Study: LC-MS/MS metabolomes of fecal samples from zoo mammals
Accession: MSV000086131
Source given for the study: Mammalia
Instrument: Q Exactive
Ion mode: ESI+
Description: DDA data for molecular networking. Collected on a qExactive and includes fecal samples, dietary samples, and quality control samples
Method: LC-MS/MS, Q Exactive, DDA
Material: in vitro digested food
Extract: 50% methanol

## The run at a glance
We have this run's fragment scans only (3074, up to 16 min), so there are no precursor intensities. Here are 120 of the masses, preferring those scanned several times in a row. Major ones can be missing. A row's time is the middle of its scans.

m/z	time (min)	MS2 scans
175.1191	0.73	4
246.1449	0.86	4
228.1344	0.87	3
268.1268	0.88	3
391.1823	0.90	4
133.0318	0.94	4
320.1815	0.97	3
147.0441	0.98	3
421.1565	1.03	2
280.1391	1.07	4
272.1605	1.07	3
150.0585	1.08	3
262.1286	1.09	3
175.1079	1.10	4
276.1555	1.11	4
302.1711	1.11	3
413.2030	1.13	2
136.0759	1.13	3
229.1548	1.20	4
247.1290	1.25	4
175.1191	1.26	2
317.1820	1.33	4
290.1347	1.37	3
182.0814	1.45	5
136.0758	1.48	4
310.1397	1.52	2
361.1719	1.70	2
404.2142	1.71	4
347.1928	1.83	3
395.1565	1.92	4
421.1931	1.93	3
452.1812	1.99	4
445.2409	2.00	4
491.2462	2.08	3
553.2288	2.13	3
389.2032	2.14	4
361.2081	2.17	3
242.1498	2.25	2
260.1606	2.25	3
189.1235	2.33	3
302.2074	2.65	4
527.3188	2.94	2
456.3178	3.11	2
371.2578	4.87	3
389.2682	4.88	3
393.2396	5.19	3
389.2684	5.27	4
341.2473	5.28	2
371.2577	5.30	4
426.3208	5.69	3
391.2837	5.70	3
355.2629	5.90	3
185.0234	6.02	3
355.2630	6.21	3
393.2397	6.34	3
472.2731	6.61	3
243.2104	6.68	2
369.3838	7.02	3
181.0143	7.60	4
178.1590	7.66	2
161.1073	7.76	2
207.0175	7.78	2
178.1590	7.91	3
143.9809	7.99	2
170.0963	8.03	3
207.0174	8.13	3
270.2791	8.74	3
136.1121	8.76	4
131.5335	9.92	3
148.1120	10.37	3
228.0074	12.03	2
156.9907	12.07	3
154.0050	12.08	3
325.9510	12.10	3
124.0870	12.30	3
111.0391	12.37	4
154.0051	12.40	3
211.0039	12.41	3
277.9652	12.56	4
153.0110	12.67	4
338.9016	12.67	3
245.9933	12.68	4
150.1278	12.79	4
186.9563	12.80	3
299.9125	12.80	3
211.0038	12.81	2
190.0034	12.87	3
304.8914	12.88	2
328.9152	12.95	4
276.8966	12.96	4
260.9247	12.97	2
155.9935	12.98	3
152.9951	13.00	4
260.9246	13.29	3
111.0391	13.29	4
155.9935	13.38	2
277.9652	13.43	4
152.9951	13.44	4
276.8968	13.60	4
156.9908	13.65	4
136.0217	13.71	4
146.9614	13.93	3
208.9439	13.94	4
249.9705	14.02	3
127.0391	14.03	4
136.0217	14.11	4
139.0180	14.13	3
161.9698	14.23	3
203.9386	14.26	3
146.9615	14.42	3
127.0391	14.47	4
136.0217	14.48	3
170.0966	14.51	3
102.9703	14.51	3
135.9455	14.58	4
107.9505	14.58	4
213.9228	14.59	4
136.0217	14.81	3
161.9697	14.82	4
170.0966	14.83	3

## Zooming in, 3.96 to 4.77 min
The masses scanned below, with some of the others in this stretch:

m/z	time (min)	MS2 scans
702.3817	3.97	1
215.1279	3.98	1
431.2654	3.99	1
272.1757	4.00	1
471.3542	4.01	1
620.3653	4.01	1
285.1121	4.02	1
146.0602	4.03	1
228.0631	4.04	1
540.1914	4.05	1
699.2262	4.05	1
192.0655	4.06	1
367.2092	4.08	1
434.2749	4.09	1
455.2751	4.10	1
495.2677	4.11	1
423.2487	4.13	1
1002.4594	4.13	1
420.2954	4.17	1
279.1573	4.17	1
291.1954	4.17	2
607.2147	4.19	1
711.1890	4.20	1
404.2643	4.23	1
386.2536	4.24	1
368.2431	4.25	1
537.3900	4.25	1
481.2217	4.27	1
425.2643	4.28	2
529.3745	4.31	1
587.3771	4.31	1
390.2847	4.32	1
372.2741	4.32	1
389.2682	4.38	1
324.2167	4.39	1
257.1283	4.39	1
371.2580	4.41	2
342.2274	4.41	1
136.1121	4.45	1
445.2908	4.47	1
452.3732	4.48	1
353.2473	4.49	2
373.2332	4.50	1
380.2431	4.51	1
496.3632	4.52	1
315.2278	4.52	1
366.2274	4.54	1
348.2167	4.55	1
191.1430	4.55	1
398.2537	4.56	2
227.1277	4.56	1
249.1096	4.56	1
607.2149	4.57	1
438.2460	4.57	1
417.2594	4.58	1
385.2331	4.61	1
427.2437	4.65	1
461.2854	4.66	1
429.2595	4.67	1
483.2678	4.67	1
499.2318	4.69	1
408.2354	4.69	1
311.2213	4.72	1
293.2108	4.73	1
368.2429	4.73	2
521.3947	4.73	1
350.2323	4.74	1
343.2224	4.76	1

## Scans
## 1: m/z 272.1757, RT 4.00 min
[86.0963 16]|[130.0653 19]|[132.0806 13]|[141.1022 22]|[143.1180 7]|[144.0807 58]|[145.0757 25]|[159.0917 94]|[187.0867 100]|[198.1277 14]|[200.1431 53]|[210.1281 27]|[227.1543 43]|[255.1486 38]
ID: Composition C16H22N3O+; not identified further. (p = 0.94).
Annotated peaks: 86.0963: C5H12N+ | 130.0653: C9H8N+ | 132.0806: C9H10N+ | 141.1022: C7H13N2O+ | 143.1180: C7H15N2O+ | 144.0807: C10H10N+ | 145.0757: C9H9N2+ | 159.0917: C10H11N2+ | 187.0867: C11H11N2O+ (loss of C5H11N) | 198.1277: C14H16N+ (loss of C2H6N2O) | 200.1431: C14H18N+ (loss of C2H4N2O) | 210.1281: C15H16N+ (loss of CH6N2O) | 227.1543: C15H19N2+ (loss of CH3NO) | 255.1486: C16H19N2O+ (loss of NH3)

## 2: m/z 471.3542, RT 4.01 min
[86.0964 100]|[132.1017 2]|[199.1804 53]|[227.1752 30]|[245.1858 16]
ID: Composition C24H47N4O5+; not identified further. (p = 1.00).
Annotated peaks: 86.0964: C5H12N+ | 199.1804: C11H23N2O+ | 227.1752: C12H23N2O2+ | 245.1858: C12H25N2O3+

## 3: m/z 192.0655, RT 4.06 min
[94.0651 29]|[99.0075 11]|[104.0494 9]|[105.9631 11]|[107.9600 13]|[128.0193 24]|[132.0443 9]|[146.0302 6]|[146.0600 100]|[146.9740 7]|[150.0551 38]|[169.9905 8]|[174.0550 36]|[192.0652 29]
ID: Ion C10H10NO3+, likely [M+H]+ of C10H9NO3; structure open. (p = 0.84).
Annotated peaks: 94.0651: C6H8N+ (loss of C4H2O3) | 99.0075: C4H3O3+ (loss of C6H7N) | 104.0494: C7H6N+ (loss of C3H4O3) | 132.0443: C8H6NO+ (loss of C2H4O2) | 146.0600: C9H8NO+ (loss of CH2O2) | 150.0551: C8H8NO2+ (loss of C2H2O) | 174.0550: C10H8NO2+ (loss of H2O) | 192.0652: C10H10NO3+ precursor

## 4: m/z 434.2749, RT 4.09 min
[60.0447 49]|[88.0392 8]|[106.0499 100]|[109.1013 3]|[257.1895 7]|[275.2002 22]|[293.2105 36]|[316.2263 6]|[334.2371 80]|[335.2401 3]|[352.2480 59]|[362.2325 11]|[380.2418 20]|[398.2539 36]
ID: Tentative composition C21H40NO8+. (p = 0.55).
Annotated peaks: 60.0447: C2H6NO+ | 88.0392: C3H6NO2+ | 106.0499: C3H8NO3+ | 257.1895: C18H25O+ | 275.2002: C18H27O2+ | 293.2105: C18H29O3+ | 316.2263: C20H30NO2+ | 334.2371: C20H32NO3+ | 352.2480: C20H34NO4+ | 362.2325: C21H32NO4+ | 380.2418: C21H34NO5+ (loss of 3 H2O) | 398.2539: C21H36NO6+ (loss of 2 H2O)

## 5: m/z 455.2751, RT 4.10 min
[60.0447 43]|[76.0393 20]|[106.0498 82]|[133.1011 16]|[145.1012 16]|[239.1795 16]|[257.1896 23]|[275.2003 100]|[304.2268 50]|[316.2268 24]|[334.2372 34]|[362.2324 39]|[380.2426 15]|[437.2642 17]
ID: Ion C23H39N2O7+, likely [M+H]+ of C23H38N2O7; structure open. (p = 0.94).
Annotated peaks: 60.0447: C2H6NO+ | 76.0393: C2H6NO2+ | 106.0498: C3H8NO3+ | 133.1011: C10H13+ | 145.1012: C11H13+ | 239.1795: C18H23+ | 257.1896: C18H25O+ | 275.2003: C18H27O2+ | 304.2268: C19H30NO2+ | 316.2268: C20H30NO2+ | 334.2372: C20H32NO3+ | 362.2324: C21H32NO4+ (loss of C2H7NO3) | 380.2426: C21H34NO5+ (loss of C2H5NO2) | 437.2642: C23H37N2O6+ (loss of H2O)

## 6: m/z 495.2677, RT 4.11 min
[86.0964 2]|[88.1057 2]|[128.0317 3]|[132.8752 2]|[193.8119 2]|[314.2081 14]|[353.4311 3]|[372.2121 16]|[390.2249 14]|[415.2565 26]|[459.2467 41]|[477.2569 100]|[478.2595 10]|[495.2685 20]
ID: Losses from the precursor: H2O to 477.2569, 2 H2O to 459.2467. Tentative formulas, best first: C23H40N2NaO8+, score 0.27. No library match.

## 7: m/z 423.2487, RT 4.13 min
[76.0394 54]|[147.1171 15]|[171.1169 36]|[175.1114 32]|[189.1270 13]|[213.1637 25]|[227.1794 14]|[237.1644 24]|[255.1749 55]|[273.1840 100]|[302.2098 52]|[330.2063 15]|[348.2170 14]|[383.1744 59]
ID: Losses from the precursor: C2H5NO2 to 348.2170. Low-mass fragments fit 171.1169 C13H15+, 147.1171 C11H15+, 76.0394 C2H6NO2+. No formula scored well. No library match.

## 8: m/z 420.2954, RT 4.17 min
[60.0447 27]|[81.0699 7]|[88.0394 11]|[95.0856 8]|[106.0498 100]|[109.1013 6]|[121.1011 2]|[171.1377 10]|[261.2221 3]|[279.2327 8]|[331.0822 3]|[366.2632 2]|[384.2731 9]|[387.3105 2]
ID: Level 3: related to the [M+H]+ ion of 3-hydroxytetradecanoyl serine, CCCCCCCCCCCC(O)CC(=O)NC(CO)C(=O)O, with +C4H8O2 (+88.0524 Da). That gives C21H41NO7 ([M+H]+). The formula is firmer than the structure.
Annotated peaks: 60.0447: C2H6NO+ | 81.0699: C6H9+ | 88.0394: C3H6NO2+ | 95.0856: C7H11+ | 106.0498: C3H8NO3+ | 109.1013: C8H13+ | 121.1011: C9H13+ | 171.1377: C10H19O2+ | 279.2327: C18H31O2+ | 384.2731: C21H38NO5+ (loss of 2 H2O)

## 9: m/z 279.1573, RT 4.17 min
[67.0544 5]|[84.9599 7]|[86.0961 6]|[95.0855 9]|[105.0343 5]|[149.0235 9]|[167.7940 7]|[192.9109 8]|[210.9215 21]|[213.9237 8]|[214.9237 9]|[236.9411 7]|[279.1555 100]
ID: Low-mass fragments fit 95.0855 C7H11+, 86.0961 C5H12N+, 67.0544 C5H7+. No formula scored well. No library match.

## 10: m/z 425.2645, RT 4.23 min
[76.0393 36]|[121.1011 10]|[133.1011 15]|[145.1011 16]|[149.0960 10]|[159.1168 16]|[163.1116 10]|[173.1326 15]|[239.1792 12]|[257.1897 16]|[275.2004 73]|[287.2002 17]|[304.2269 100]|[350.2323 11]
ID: Tentative composition C22H37N2O6+. (p = 0.58).
Annotated peaks: 76.0393: C2H6NO2+ | 121.1011: C9H13+ | 133.1011: C10H13+ | 145.1011: C11H13+ | 149.0960: C10H13O+ | 159.1168: C12H15+ | 163.1116: C11H15O+ | 173.1326: C13H17+ | 257.1897: C18H25O+ | 275.2004: C18H27O2+ | 287.2002: C19H27O2+ | 304.2269: C19H30NO2+ | 350.2323: C20H32NO4+ (loss of C2H5NO2)

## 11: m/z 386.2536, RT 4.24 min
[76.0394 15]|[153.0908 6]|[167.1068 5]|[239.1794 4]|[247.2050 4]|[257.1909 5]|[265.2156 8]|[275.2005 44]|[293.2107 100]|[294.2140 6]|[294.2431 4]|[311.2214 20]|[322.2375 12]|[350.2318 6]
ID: Ion C20H36NO6+, likely [M+H]+ of C20H35NO6; structure open. (p = 0.96). Class: Carboxylic acids and derivatives.
Annotated peaks: 76.0394: C2H6NO2+ | 153.0908: C9H13O2+ | 167.1068: C10H15O2+ | 239.1794: C18H23+ | 257.1909: C18H25O+ | 265.2156: C17H29O2+ | 275.2005: C18H27O2+ | 293.2107: C18H29O3+ (loss of C2H7NO3) | 311.2214: C18H31O4+ (loss of C2H5NO2) | 322.2375: C19H32NO3+ (loss of CH2O2 + H2O) | 350.2318: C20H32NO4+ (loss of 2 H2O)

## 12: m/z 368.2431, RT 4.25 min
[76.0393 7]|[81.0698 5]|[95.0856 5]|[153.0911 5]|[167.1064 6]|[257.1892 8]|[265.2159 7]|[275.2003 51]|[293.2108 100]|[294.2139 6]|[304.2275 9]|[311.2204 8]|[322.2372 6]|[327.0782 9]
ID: Composition C20H34NO5+; not identified further. (p = 1.00). Class: Carboxylic acids and derivatives.
Annotated peaks: 76.0393: C2H6NO2+ | 81.0698: C6H9+ | 95.0856: C7H11+ | 153.0911: C9H13O2+ | 167.1064: C10H15O2+ | 257.1892: C18H25O+ | 265.2159: C17H29O2+ | 275.2003: C18H27O2+ (loss of C2H7NO3) | 293.2108: C18H29O3+ (loss of C2H5NO2) | 304.2275: C19H30NO2+ (loss of CH2O2 + H2O) | 311.2204: C18H31O4+ (loss of C2H3NO) | 322.2372: C19H32NO3+ (loss of CH2O2)

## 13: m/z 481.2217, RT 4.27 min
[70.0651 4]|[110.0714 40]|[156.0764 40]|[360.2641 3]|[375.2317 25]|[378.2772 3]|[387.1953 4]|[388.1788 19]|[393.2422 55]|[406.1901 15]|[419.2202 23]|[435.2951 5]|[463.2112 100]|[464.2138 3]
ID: Losses from the precursor: H2O to 463.2112, C2H5NO2 to 406.1901. Low-mass fragments fit 156.0764 C6H10N3O2+, 110.0714 C5H8N3+. No formula scored well. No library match.

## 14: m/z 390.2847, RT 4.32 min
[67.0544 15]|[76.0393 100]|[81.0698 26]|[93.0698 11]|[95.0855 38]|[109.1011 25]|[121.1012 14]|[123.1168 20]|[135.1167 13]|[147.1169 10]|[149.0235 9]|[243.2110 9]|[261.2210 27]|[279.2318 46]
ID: Ion C20H40NO6+, likely [M+H]+ of C20H39NO6; structure open. (p = 0.94). Class: Carboxylic acids and derivatives.
Annotated peaks: 67.0544: C5H7+ | 76.0393: C2H6NO2+ | 81.0698: C6H9+ | 93.0698: C7H9+ | 95.0855: C7H11+ | 109.1011: C8H13+ | 121.1012: C9H13+ | 123.1168: C9H15+ | 135.1167: C10H15+ | 147.1169: C11H15+ | 149.0235: C8H5O3+ | 243.2110: C18H27+ | 261.2210: C18H29O+ | 279.2318: C18H31O2+
Structure candidates for C20H39NO6 [M+H]+, most likely first: O=C(O)CNC(=O)CCCCCCCC(O)C(O)CCCCCCCCO (in silico), p=0.12 | none of these, p=0.88

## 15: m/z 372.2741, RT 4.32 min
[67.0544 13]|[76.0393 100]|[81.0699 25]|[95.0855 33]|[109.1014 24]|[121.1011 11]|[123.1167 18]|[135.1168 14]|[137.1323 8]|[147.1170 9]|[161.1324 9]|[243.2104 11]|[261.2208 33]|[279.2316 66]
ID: Comes out with scan 14, and together they fit one molecule, C20H39NO6, as [M+H]+ there and [M+H-H2O]+ here. So this ion is probably C20H38NO5+.
Annotated peaks: 67.0544: C5H7+ | 76.0393: C2H6NO2+ | 81.0699: C6H9+ | 95.0855: C7H11+ | 109.1014: C8H13+ | 121.1011: C9H13+ | 123.1167: C9H15+ | 135.1168: C10H15+ | 137.1323: C10H17+ | 261.2208: C18H29O+ | 279.2316: C18H31O2+ (loss of C2H7NO3)

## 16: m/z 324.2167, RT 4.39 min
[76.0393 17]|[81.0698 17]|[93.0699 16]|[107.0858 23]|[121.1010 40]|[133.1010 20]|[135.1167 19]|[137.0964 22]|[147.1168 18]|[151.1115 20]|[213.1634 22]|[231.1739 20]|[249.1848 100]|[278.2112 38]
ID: Ion C18H30NO4+, likely [M+H]+ of C18H29NO4; structure open. (p = 0.76). Class: Carboxylic acids and derivatives.
Annotated peaks: 76.0393: C2H6NO2+ | 81.0698: C6H9+ | 93.0699: C7H9+ | 107.0858: C8H11+ | 121.1010: C9H13+ | 133.1010: C10H13+ | 135.1167: C10H15+ | 137.0964: C9H13O+ | 147.1168: C11H15+ | 151.1115: C10H15O+ | 213.1634: C16H21+ | 231.1739: C16H23O+ (loss of C2H7NO3) | 249.1848: C16H25O2+ (loss of C2H5NO2) | 278.2112: C17H28NO2+ (loss of CH2O2)

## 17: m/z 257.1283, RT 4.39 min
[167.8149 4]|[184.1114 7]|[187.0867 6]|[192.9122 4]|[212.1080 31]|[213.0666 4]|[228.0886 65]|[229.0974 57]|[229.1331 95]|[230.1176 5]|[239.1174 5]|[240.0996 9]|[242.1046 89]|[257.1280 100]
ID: Composition C15H17N2O2+; not identified further. (p = 1.00).
Annotated peaks: 184.1114: C13H14N+ (loss of C2H3NO2) | 187.0867: C11H11N2O+ (loss of C4H6O) | 213.0666: C12H9N2O2+ (loss of C3H8) | 228.0886: C13H12N2O2+• | 229.0974: C13H13N2O2+ (loss of C2H4) | 229.1331: C14H17N2O+ (loss of CO) | 230.1176: C14H16NO2+ (loss of HCN) | 239.1174: C15H15N2O+ (loss of H2O) | 242.1046: C14H14N2O2+• | 257.1280: C15H17N2O2+ precursor

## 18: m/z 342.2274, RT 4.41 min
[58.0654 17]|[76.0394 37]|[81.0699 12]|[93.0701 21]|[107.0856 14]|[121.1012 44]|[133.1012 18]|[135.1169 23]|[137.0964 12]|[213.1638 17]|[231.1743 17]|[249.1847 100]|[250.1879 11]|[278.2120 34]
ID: Ion C18H32NO5+, likely [M+H]+ of C18H31NO5; structure open. (p = 0.90).
Annotated peaks: 58.0654: C3H8N+ | 76.0394: C2H6NO2+ | 81.0699: C6H9+ | 93.0701: C7H9+ | 107.0856: C8H11+ | 121.1012: C9H13+ | 133.1012: C10H13+ | 135.1169: C10H15+ | 137.0964: C9H13O+ | 213.1638: C16H21+ | 231.1743: C16H23O+ | 249.1847: C16H25O2+ (loss of C2H7NO3) | 278.2120: C17H28NO2+ (loss of CH2O2 + H2O)

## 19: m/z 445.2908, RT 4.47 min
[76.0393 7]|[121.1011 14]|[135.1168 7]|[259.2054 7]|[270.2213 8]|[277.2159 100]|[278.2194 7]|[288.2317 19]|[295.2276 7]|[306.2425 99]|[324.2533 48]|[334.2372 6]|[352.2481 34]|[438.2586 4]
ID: Tentative formulas, best first: C22H41N2O7+, score 0.74. If C22H41N2O7+: peaks explained: 352.2481 C20H34NO4+, 334.2372 C20H32NO3+, 324.2533 C19H34NO3+, 306.2425 C19H32NO2+, 295.2276 C18H31O3+, 288.2317 C19H30NO+, 277.2159 C18H29O2+, 270.2213 C19H28N+, 135.1168 C10H15+, 121.1011 C9H13+, 76.0393 C2H6NO2+. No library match.

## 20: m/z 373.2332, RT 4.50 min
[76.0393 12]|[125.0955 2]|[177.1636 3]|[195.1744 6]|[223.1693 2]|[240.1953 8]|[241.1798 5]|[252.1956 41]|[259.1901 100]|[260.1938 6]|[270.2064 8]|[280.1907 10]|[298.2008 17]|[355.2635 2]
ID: Tentative composition C18H33N2O6+. (p = 0.74).
Annotated peaks: 76.0393: C2H6NO2+ | 195.1744: C13H23O+ | 240.1953: C14H26NO2+ | 241.1798: C14H25O3+ | 252.1956: C15H26NO2+ | 259.1901: C14H27O4+ | 270.2064: C15H28NO3+ | 280.1907: C16H26NO3+ (loss of C2H7NO3) | 298.2008: C16H28NO4+ (loss of C2H5NO2)

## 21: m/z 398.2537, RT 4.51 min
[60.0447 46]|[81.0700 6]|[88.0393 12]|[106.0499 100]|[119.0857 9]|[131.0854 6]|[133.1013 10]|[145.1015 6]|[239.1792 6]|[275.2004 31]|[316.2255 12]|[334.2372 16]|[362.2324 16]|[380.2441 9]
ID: Composition C21H36NO6+; not identified further. (p = 1.00).
Annotated peaks: 60.0447: C2H6NO+ | 81.0700: C6H9+ | 88.0393: C3H6NO2+ | 106.0499: C3H8NO3+ | 119.0857: C9H11+ | 131.0854: C10H11+ | 133.1013: C10H13+ | 145.1015: C11H13+ | 239.1792: C18H23+ | 275.2004: C18H27O2+ | 334.2372: C20H32NO3+ (loss of CH2O2 + H2O) | 362.2324: C21H32NO4+ (loss of 2 H2O) | 380.2441: C21H34NO5+ (loss of H2O)

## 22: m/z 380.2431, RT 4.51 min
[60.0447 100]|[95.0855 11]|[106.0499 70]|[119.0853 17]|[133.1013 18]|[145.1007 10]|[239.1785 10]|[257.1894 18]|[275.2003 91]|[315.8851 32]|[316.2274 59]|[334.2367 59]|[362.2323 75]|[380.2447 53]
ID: Composition C21H34NO5+; not identified further. (p = 1.00).
Annotated peaks: 60.0447: C2H6NO+ | 95.0855: C7H11+ | 106.0499: C3H8NO3+ | 119.0853: C9H11+ | 133.1013: C10H13+ | 145.1007: C11H13+ | 239.1785: C18H23+ | 257.1894: C18H25O+ | 275.2003: C18H27O2+ | 316.2274: C20H30NO2+ (loss of CH2O2 + H2O) | 334.2367: C20H32NO3+ (loss of CH2O2) | 362.2323: C21H32NO4+ (loss of H2O) | 380.2447: C21H34NO5+ precursor

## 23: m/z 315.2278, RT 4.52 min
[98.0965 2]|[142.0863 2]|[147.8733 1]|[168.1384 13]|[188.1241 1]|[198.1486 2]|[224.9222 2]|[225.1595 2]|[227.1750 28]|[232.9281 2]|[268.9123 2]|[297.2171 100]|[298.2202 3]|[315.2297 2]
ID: Ion C16H31N2O4+, likely [M+H]+ of C16H30N2O4; structure open. (p = 0.72).
Annotated peaks: 168.1384: C10H18NO+ | 227.1750: C12H23N2O2+ (loss of C4H8O2) | 297.2171: C16H29N2O3+ (loss of H2O) | 315.2297: C16H31N2O4+ precursor

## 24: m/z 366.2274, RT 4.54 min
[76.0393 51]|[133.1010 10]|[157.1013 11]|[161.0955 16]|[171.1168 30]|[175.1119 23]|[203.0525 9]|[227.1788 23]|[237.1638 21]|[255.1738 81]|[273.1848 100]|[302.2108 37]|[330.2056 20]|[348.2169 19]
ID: Composition C20H32NO5+; not identified further. (p = 1.00). Class: Carboxylic acids and derivatives.
Annotated peaks: 76.0393: C2H6NO2+ | 133.1010: C10H13+ | 157.1013: C12H13+ | 161.0955: C11H13O+ | 171.1168: C13H15+ | 175.1119: C12H15O+ | 227.1788: C17H23+ | 237.1638: C18H21+ | 255.1738: C18H23O+ | 273.1848: C18H25O2+ (loss of C2H7NO3) | 302.2108: C19H28NO2+ (loss of CH2O2 + H2O) | 330.2056: C20H28NO3+ (loss of 2 H2O) | 348.2169: C20H30NO4+ (loss of H2O)

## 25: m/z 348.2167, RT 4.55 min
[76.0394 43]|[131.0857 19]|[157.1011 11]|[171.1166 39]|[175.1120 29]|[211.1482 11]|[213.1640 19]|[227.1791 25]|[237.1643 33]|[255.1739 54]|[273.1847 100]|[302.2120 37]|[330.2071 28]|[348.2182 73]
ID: Composition C20H30NO4+; not identified further. (p = 1.00).
Annotated peaks: 76.0394: C2H6NO2+ | 131.0857: C10H11+ | 157.1011: C12H13+ | 171.1166: C13H15+ | 175.1120: C12H15O+ | 211.1482: C16H19+ | 213.1640: C16H21+ | 227.1791: C17H23+ | 237.1643: C18H21+ | 255.1739: C18H23O+ (loss of C2H7NO3) | 273.1847: C18H25O2+ (loss of C2H5NO2) | 302.2120: C19H28NO2+ (loss of CH2O2) | 330.2071: C20H28NO3+ (loss of H2O) | 348.2182: C20H30NO4+ precursor

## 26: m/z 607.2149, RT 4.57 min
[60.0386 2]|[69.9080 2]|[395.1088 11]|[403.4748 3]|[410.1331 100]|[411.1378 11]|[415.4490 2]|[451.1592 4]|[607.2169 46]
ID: Ion C31H36NaO11+, likely [M+Na]+ of C31H36O11; structure open. (p = 0.96).
Annotated peaks: 395.1088: C20H20NaO7+ | 410.1331: C21H23NaO7+• | 607.2169: C31H36NaO11+ precursor
Structure candidates for C31H36O11 [M+Na]+, most likely first: buddlenol B, COc1cc(C(O)C(CO)Oc2c(OC)cc(C3Oc4c(OC)cc(C=CCO)cc4C3CO)cc2OC)ccc1O, p=0.25 | Hedyotol C, COc1cc(C(O)C(CO)Oc2c(OC)cc(C3OCC4C(c5ccc(O)c(OC)c5)OCC34)cc2OC)ccc1O, p=0.23 | none of these, p=0.52

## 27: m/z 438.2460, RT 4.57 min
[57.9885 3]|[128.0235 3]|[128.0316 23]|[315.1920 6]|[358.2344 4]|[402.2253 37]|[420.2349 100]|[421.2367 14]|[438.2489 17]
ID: Formula only (level 4): C21H37NO7, [M+Na]+.
Annotated peaks: 128.0316: C3H7NNaO3+ | 315.1920: C18H28NaO3+ | 358.2344: C20H33NNaO3+ (loss of CH4O4) | 420.2349: C21H35NNaO6+ (loss of H2O) | 438.2489: C21H37NNaO7+ precursor

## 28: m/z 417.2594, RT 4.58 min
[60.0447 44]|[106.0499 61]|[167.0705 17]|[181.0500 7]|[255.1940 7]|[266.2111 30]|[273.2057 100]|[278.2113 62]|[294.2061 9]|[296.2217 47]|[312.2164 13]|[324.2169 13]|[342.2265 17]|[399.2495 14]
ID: Ion C20H37N2O7+, likely [M+H]+ of C20H36N2O7; structure open. (p = 0.99).
Annotated peaks: 60.0447: C2H6NO+ | 106.0499: C3H8NO3+ | 167.0705: C9H11O3+ | 181.0500: C9H9O4+ | 266.2111: C16H28NO2+ | 273.2057: C15H29O4+ | 278.2113: C17H28NO2+ | 294.2061: C17H28NO3+ | 296.2217: C17H30NO3+ | 312.2164: C17H30NO4+ | 324.2169: C18H30NO4+ (loss of C2H7NO3) | 342.2265: C18H32NO5+ (loss of C2H5NO2) | 399.2495: C20H35N2O6+ (loss of H2O)
Structure candidates for C20H36N2O7 [M+H]+, most likely first: O=C(O)CNC(=O)CCCCCCCCCCCCCC(=O)NC(CO)C(=O)O (in silico), p=0.14 | O=C(O)CCCCCCCCCCCCCC(=O)NC(CO)C(=O)NCC(=O)O (in silico), p=0.07 | O=C(O)CCCCCCCCCCCCCC(=O)NCC(=O)NC(CO)C(=O)O (in silico), p=0.03 | none of these, p=0.76

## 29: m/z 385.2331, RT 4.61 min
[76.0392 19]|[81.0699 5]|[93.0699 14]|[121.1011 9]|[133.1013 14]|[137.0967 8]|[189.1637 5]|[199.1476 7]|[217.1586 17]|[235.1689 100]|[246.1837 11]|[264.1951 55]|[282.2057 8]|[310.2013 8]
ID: Tentative composition C19H33N2O6+. (p = 0.79).
Annotated peaks: 76.0392: C2H6NO2+ | 81.0699: C6H9+ | 93.0699: C7H9+ | 121.1011: C9H13+ | 133.1013: C10H13+ | 137.0967: C9H13O+ | 189.1637: C14H21+ | 199.1476: C15H19+ | 217.1586: C15H21O+ | 235.1689: C15H23O2+ | 264.1951: C16H26NO2+ | 282.2057: C16H28NO3+ | 310.2013: C17H28NO4+ (loss of C2H5NO2)

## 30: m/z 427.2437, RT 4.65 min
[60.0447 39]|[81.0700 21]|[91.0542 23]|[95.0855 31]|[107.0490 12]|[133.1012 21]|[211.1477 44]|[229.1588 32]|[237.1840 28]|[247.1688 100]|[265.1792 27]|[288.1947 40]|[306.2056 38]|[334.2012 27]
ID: Tentative composition C21H35N2O7+. (p = 0.55).
Annotated peaks: 60.0447: C2H6NO+ | 81.0700: C6H9+ | 91.0542: C7H7+ | 95.0855: C7H11+ | 107.0490: C7H7O+ | 133.1012: C10H13+ | 211.1477: C16H19+ | 229.1588: C16H21O+ | 237.1840: C15H25O2+ | 247.1688: C16H23O2+ | 265.1792: C16H25O3+ | 288.1947: C18H26NO2+ | 306.2056: C18H28NO3+ | 334.2012: C19H28NO4+ (loss of C2H7NO3)

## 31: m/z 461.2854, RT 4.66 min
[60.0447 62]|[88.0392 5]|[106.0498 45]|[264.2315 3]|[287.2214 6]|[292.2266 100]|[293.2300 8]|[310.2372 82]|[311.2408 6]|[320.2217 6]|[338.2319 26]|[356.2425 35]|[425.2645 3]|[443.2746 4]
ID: Tentative composition C22H41N2O8+. (p = 0.80).
Annotated peaks: 60.0447: C2H6NO+ | 88.0392: C3H6NO2+ | 106.0498: C3H8NO3+ | 287.2214: C16H31O4+ | 292.2266: C18H30NO2+ | 310.2372: C18H32NO3+ | 320.2217: C19H30NO3+ | 338.2319: C19H32NO4+ | 356.2425: C19H34NO5+ | 443.2746: C22H39N2O7+ (loss of H2O)

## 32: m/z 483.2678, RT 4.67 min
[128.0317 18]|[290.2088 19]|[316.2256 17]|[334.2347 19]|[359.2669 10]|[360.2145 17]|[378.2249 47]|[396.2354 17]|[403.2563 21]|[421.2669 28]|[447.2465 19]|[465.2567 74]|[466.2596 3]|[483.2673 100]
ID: Tentative composition C22H40N2NaO8+. This ion alone may not settle the call. (p = 0.79).
Annotated peaks: 128.0317: C3H7NNaO3+ | 290.2088: C16H29NNaO2+ | 316.2256: C18H31NNaO2+ | 334.2347: C18H33NNaO3+ | 359.2669: C20H36N2NaO2+ | 360.2145: C19H31NNaO4+ | 378.2249: C19H33NNaO5+ | 396.2354: C19H35NNaO6+ (loss of C3H5NO2) | 403.2563: C21H36N2NaO4+ (loss of CH4O4) | 421.2669: C21H38N2NaO5+ (loss of CH2O3) | 465.2567: C22H38N2NaO7+ (loss of H2O) | 483.2673: C22H40N2NaO8+ precursor

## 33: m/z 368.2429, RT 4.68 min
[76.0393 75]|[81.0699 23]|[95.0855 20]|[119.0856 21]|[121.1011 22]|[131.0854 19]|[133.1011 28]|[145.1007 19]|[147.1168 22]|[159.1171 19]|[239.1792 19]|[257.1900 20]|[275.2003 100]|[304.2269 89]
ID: Ion C20H34NO5+, likely [M+H]+ of C20H33NO5; structure open. (p = 0.91).
Annotated peaks: 76.0393: C2H6NO2+ | 81.0699: C6H9+ | 95.0855: C7H11+ | 119.0856: C9H11+ | 121.1011: C9H13+ | 131.0854: C10H11+ | 133.1011: C10H13+ | 145.1007: C11H13+ | 147.1168: C11H15+ | 159.1171: C12H15+ | 239.1792: C18H23+ | 257.1900: C18H25O+ | 275.2003: C18H27O2+ (loss of C2H7NO3) | 304.2269: C19H30NO2+ (loss of CH2O2 + H2O)

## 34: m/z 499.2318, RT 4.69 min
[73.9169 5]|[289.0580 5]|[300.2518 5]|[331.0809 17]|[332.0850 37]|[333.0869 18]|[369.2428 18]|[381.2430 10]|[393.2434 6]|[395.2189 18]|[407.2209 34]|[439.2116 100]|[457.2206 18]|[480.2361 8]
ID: Losses from the precursor: C2H2O to 457.2206, C2H4O2 to 439.2116. No formula scored well. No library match.

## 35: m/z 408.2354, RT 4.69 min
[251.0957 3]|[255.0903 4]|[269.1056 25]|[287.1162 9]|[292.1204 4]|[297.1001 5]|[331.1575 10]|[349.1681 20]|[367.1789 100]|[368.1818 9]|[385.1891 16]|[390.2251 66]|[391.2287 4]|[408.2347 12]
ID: Tentative composition C20H35NNaO6+. This ion alone may not settle the call. Some main peaks are unassigned, so the spectrum may be mixed.

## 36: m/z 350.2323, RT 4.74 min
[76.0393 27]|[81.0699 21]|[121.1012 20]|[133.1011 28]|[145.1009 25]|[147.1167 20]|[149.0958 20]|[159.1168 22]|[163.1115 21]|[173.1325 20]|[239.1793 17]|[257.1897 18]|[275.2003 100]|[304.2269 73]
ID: Elutes with scan 33, and together they fit one molecule, C20H33NO5, as [M+H]+ there and [M+H-H2O]+ here. That would make the ion C20H32NO4+.
Annotated peaks: 81.0699: C6H9+ | 121.1012: C9H13+ | 133.1011: C10H13+ | 145.1009: C11H13+ | 147.1167: C11H15+ | 149.0958: C10H13O+ | 159.1168: C12H15+ | 163.1115: C11H15O+ | 173.1325: C13H17+ | 239.1793: C18H23+ | 257.1897: C18H25O+ (loss of C2H7NO3) | 275.2003: C18H27O2+ (loss of C2H5NO2) | 304.2269: C19H30NO2+ (loss of CH2O2)

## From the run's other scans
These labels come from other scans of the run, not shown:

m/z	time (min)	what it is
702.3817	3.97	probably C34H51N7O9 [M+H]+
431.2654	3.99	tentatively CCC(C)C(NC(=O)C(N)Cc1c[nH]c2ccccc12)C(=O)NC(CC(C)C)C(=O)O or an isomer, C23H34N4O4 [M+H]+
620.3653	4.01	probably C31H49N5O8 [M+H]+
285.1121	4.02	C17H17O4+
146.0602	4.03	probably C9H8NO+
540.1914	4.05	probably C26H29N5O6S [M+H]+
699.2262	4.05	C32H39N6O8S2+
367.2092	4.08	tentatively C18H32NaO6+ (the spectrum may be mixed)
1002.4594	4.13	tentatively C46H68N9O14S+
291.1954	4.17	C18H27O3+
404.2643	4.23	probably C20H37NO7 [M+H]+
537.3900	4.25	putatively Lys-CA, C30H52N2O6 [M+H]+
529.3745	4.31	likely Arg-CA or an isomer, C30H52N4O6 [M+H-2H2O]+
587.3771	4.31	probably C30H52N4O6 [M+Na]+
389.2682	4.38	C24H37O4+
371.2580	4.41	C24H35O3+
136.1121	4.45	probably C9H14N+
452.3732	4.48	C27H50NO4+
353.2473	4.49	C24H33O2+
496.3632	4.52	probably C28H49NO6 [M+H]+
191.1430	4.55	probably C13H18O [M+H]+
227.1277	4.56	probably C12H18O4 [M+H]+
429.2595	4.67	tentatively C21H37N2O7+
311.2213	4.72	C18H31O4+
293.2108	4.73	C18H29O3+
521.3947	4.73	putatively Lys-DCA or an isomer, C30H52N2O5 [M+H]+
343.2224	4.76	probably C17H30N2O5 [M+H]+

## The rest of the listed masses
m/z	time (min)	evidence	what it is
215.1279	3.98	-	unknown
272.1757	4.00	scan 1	C16H22N3O+
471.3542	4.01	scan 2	C24H47N4O5+
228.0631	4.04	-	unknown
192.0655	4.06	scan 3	probably C10H9NO3 [M+H]+
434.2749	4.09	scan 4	tentatively C21H40NO8+
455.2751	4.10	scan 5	probably C23H38N2O7 [M+H]+
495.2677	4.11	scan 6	unknown
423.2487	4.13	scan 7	unknown
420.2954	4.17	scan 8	probably C21H41NO7 [M+H]+
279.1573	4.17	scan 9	unknown
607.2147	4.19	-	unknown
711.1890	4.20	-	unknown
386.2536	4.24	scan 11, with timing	probably [M+H-H2O]+ of the molecule that gives 404.2643 (C20H37NO7)
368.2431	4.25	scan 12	C20H34NO5+
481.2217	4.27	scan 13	unknown
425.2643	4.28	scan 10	tentatively C22H37N2O6+
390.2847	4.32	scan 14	probably C20H39NO6 [M+H]+
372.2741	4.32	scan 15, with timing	probably [M+H-H2O]+ of the molecule that gives 390.2847 (C20H39NO6)
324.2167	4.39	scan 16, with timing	probably [M+H-H2O]+ of the molecule that gives 342.2274 (C18H31NO5)
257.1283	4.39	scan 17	C15H17N2O2+
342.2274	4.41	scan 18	probably C18H31NO5 [M+H]+
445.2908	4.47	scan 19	unknown
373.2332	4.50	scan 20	tentatively C18H33N2O6+
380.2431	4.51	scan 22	C21H34NO5+
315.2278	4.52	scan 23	probably C16H30N2O4 [M+H]+
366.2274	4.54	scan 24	C20H32NO5+
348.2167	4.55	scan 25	C20H30NO4+
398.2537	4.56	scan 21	C21H36NO6+
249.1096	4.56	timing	probably [M+Na]+ of the molecule that gives 227.1277 (C12H18O4)
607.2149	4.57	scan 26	probably C31H36O11 [M+Na]+
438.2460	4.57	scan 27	probably C21H37NO7 [M+Na]+
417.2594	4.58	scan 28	probably C20H36N2O7 [M+H]+
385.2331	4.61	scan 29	tentatively C19H33N2O6+
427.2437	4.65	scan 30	tentatively C21H35N2O7+
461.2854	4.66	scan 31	tentatively C22H41N2O8+
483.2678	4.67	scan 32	tentatively C22H40N2NaO8+
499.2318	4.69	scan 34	unknown
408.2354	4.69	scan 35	tentatively C20H35NNaO6+ (the spectrum may be mixed)
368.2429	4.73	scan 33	probably C20H33NO5 [M+H]+
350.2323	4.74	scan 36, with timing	probably [M+H-H2O]+ of the molecule that gives 368.2429 (C20H33NO5)

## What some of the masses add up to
- At 4.23 min, 2 masses probably come from one molecule, C20H37NO7: 404.2643 [M+H]+ and 386.2536 [M+H-H2O]+.
- At 4.32 min, 2 masses probably come from one molecule, C20H39NO6: 390.2847 [M+H]+ and 372.2741 [M+H-H2O]+.
- At 4.41 min, 2 masses probably come from one molecule, C18H31NO5: 342.2274 [M+H]+ and 324.2167 [M+H-H2O]+.
- At 4.56 min, 2 masses probably come from one molecule, C12H18O4: 227.1277 [M+H]+ and 249.1096 [M+Na]+.
- At 4.73 min, 2 masses probably come from one molecule, C20H33NO5: 368.2429 [M+H]+ and 350.2323 [M+H-H2O]+.